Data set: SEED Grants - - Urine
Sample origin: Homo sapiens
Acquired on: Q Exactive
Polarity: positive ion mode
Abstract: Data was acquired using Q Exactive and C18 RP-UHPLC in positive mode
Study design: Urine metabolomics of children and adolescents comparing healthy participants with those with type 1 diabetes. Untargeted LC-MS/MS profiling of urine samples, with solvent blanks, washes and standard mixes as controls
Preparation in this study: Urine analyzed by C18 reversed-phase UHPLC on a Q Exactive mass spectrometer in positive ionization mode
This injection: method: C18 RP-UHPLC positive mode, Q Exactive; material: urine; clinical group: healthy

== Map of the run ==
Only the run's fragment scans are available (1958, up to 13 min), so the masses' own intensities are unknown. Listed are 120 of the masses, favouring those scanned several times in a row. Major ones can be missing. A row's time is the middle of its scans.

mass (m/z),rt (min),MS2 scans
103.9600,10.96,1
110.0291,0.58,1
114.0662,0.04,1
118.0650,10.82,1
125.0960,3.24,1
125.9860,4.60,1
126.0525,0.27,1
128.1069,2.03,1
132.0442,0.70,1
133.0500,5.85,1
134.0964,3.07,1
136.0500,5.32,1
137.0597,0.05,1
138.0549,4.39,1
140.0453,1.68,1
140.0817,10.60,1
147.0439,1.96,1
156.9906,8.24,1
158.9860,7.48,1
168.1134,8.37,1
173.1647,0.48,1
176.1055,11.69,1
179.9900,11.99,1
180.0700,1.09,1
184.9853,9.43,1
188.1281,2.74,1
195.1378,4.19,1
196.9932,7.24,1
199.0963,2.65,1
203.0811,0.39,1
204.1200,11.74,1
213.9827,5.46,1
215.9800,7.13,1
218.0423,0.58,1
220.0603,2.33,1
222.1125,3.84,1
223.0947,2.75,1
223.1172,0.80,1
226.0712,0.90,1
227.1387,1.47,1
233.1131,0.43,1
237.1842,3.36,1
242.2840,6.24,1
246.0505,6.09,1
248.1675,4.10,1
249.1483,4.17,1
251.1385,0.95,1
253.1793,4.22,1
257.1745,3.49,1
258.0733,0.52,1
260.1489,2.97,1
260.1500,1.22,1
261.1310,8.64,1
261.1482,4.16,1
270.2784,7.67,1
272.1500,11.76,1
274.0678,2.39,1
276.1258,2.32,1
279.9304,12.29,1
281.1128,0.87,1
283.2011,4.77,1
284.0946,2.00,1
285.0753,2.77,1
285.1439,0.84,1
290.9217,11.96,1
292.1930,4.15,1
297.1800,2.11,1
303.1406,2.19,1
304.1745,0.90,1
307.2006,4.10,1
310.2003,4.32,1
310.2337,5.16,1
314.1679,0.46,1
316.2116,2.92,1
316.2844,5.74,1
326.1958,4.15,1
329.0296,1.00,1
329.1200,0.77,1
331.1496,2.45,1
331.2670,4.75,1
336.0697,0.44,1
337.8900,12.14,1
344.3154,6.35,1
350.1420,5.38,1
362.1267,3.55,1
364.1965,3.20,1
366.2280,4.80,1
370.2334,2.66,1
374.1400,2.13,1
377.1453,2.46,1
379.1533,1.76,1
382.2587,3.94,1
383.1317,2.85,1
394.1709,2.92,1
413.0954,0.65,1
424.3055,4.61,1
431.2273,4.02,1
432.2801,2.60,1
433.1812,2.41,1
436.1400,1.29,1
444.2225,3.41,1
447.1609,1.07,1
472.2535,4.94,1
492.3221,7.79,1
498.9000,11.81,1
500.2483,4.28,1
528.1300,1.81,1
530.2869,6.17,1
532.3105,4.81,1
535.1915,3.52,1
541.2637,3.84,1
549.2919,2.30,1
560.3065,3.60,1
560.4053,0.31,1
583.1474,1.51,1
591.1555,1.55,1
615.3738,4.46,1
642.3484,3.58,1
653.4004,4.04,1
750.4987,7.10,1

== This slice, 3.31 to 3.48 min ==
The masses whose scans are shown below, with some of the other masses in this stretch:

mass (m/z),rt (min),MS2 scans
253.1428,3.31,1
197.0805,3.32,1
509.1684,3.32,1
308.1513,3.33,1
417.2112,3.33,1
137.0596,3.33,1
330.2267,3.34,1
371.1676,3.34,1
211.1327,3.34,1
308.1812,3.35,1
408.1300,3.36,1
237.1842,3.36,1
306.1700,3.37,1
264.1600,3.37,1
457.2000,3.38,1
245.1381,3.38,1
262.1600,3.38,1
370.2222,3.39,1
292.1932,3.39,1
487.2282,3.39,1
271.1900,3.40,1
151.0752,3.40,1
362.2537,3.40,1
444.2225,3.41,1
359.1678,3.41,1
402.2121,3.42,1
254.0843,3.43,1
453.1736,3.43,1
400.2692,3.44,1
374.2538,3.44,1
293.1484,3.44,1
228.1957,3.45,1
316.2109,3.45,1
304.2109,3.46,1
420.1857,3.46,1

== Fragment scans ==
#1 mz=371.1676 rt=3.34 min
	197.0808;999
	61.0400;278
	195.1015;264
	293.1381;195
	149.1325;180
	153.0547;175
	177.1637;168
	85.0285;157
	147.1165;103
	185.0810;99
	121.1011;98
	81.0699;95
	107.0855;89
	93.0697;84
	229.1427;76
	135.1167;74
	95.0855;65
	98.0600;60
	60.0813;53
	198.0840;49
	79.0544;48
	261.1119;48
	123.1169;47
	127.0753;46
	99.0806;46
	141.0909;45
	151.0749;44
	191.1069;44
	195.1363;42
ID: Tentative composition C18H27O8+. This ion alone may not settle the call.

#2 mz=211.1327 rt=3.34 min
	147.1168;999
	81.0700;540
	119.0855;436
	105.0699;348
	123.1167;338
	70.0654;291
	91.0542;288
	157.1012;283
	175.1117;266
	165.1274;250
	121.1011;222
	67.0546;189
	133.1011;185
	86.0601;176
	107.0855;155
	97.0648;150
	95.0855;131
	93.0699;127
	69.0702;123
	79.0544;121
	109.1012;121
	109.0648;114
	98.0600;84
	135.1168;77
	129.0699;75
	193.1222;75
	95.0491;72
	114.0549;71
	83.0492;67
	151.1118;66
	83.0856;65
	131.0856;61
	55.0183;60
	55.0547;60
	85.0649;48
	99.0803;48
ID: Losses from the precursor: 2 H2O to 175.1117, CH2O2 to 165.1274, 3 H2O to 157.1012, CH2O2 + H2O to 147.1168. Low-mass fragments fit 147.1168 C11H15+, 123.1167 C9H15+, 119.0855 C9H11+, 105.0699 C8H9+, 81.0700 C6H9+.

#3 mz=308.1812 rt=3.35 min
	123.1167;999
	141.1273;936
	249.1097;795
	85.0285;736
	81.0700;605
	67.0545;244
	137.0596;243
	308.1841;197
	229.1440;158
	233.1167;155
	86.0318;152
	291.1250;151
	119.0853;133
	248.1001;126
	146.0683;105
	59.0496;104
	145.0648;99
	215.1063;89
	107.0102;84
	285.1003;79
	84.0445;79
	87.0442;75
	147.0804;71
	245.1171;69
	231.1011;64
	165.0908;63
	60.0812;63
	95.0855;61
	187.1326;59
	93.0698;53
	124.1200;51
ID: Low-mass fragments fit 141.1273 C9H17O+, 123.1167 C9H15+, 85.0285 C4H5O2+, 81.0700 C6H9+, 67.0545 C5H7+.

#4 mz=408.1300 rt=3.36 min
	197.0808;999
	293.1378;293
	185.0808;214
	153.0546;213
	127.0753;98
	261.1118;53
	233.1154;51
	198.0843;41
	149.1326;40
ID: Tentative composition C16H26NO9S+.
Structure candidates for C16H22O9S [M+NH4]+, most likely first: COc1c(O)c(C)c(CC=C(C)CCC(=O)O)c(OS(=O)(=O)O)c1OC: 11% | other: 89%

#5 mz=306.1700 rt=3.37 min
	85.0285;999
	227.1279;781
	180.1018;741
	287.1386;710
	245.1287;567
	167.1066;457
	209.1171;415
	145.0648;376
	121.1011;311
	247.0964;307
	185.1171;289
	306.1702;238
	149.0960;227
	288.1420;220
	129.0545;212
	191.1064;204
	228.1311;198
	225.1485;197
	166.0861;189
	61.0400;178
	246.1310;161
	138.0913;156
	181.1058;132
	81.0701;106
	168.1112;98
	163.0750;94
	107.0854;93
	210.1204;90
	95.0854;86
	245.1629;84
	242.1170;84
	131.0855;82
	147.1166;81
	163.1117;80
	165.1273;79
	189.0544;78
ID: Ion formula C17H24NO4+; adduct and structure open. This scan alone may not settle the call.

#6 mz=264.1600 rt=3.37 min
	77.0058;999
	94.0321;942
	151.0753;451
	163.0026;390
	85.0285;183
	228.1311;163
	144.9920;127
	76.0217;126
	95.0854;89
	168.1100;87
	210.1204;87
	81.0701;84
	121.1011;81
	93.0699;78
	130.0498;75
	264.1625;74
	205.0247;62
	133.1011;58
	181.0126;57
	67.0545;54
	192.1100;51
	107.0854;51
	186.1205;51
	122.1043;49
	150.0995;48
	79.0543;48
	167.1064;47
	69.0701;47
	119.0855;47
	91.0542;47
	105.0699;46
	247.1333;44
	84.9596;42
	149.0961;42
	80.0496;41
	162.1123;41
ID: Tentative composition C15H22NO3+. This spectrum alone may not be enough to confirm it. Some main peaks are unassigned, so the spectrum may be mixed.

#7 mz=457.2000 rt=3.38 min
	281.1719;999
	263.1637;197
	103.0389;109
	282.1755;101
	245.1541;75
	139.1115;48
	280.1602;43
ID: Ranked ion formulas (unconfirmed): C21H33N2O7S+ 0.16. Low-mass fragments fit 103.0389 C4H7O3+.

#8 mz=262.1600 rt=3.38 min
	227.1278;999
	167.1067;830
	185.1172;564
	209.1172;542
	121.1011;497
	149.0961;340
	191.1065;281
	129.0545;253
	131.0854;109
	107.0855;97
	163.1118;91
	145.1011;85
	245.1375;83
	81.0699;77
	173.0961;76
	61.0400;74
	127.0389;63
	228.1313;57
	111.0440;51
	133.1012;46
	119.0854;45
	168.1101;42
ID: Low-mass fragments fit 131.0854 C10H11+, 81.0699 C6H9+.

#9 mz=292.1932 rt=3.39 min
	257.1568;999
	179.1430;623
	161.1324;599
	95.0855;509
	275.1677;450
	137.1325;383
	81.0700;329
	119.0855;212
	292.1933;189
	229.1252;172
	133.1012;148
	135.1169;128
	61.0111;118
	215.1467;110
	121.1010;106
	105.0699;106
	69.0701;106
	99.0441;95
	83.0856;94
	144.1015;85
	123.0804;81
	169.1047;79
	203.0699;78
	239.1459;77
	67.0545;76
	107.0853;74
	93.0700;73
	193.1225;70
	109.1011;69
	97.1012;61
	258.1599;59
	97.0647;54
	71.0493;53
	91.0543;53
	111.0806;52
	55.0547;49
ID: C14H30NO3S+; most likely C14H26O3S as [M+NH4]+. No structure assigned. This scan alone may not settle the call.

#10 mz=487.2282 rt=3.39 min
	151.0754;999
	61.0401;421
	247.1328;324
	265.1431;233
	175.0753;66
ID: Ranked ion formulas (unconfirmed): C22H35N2O10+ 0.43.

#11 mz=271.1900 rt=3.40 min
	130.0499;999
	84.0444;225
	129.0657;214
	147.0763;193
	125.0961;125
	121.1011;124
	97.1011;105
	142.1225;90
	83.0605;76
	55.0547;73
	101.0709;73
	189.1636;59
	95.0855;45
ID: Tentative composition C15H27O4+. This ion alone may not settle the call. Some main peaks are unassigned, so the spectrum may be mixed.

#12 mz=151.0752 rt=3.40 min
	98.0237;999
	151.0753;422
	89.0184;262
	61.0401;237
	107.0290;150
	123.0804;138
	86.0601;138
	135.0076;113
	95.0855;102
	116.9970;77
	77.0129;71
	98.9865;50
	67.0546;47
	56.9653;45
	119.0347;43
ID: Ion formula C9H11O2+; adduct and structure open. This scan alone may not settle the call. Some main peaks are unassigned, so the spectrum may be mixed.

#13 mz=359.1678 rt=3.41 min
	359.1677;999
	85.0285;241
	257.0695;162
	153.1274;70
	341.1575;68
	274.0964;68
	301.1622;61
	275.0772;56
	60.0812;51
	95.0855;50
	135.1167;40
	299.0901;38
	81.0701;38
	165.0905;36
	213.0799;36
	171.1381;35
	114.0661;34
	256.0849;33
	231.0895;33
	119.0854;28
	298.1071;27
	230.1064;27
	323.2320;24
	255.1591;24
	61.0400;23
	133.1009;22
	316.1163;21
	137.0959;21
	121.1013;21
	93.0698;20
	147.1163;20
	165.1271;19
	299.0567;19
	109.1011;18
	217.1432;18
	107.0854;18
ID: Losses from the precursor: H2O to 341.1575. Low-mass fragments fit 153.1274 C10H17O+, 135.1167 C10H15+, 95.0855 C7H11+, 85.0285 C4H5O2+, 60.0812 C3H10N+.

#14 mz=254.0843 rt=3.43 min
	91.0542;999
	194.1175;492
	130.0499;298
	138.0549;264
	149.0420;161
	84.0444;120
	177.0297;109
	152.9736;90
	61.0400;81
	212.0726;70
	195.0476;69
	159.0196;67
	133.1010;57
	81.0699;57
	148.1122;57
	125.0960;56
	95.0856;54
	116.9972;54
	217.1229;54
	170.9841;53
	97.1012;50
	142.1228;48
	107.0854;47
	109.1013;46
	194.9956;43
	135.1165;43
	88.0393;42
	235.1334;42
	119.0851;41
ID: Peaks explained: 194.1175 C11H16NO2+, 149.0420 C9H9S+, 138.0549 C7H8NO2+, 130.0499 C5H8NO3+, 91.0542 C7H7+, 84.0444 C4H6NO+. [M+H]+ of C12H15NO3S; best candidate, uncertain: Benzylmercapturic acid, CC(=O)NC(CSCc1ccccc1)C(=O)O.
Structure candidates for C12H15NO3S [M+H]+, most likely first: Benzylmercapturic acid, CC(=O)NC(CSCc1ccccc1)C(=O)O: 60% | other: 40%

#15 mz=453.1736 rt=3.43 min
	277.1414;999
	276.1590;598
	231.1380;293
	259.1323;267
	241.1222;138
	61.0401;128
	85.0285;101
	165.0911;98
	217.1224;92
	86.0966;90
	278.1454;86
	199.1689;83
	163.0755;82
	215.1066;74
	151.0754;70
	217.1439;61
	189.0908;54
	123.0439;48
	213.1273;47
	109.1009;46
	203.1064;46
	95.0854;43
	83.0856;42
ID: C22H29O10+; most likely C22H28O10 as [M+H]+. No structure assigned.

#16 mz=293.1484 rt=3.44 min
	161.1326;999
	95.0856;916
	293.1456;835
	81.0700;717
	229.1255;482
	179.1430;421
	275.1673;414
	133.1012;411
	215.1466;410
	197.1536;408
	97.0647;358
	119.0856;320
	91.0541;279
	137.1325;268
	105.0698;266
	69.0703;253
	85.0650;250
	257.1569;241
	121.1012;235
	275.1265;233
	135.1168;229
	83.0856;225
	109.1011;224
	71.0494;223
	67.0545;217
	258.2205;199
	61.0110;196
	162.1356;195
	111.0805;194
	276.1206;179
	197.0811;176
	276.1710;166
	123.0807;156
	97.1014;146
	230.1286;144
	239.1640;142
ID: Tentative composition C13H22N2NaO4+. This scan alone may not settle the call.

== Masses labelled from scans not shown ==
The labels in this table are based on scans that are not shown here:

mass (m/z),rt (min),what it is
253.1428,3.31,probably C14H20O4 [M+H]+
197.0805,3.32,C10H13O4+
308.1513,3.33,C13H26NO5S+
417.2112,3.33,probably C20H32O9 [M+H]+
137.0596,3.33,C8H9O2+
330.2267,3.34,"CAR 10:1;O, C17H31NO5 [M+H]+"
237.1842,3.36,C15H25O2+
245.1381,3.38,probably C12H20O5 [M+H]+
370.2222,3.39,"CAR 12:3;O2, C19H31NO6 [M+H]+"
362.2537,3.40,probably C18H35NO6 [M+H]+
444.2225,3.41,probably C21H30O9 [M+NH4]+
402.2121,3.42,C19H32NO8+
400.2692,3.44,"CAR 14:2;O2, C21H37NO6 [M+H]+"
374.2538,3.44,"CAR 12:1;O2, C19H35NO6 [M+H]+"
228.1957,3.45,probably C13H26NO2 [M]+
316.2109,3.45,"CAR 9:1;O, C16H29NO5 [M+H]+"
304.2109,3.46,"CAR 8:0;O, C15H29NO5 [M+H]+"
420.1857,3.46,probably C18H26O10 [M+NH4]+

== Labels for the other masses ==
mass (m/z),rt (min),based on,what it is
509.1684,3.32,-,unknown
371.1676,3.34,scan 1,tentatively C18H27O8+
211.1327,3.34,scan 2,unknown
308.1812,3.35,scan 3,unknown
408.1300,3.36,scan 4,tentatively C16H26NO9S+
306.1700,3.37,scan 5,probably C17H24NO4+
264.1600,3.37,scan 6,tentatively C15H22NO3+ (the spectrum may be mixed)
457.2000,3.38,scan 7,unknown
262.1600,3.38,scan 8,unknown
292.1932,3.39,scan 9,probably C14H26O3S [M+NH4]+
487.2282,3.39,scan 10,unknown
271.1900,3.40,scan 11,tentatively C15H27O4+ (the spectrum may be mixed)
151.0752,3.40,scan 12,probably C9H11O2+ (the spectrum may be mixed)
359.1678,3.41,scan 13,unknown
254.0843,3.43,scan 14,"tentatively Benzylmercapturic acid, C12H15NO3S [M+H]+"
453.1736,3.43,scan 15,probably C22H28O10 [M+H]+
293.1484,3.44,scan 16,tentatively C13H22N2NaO4+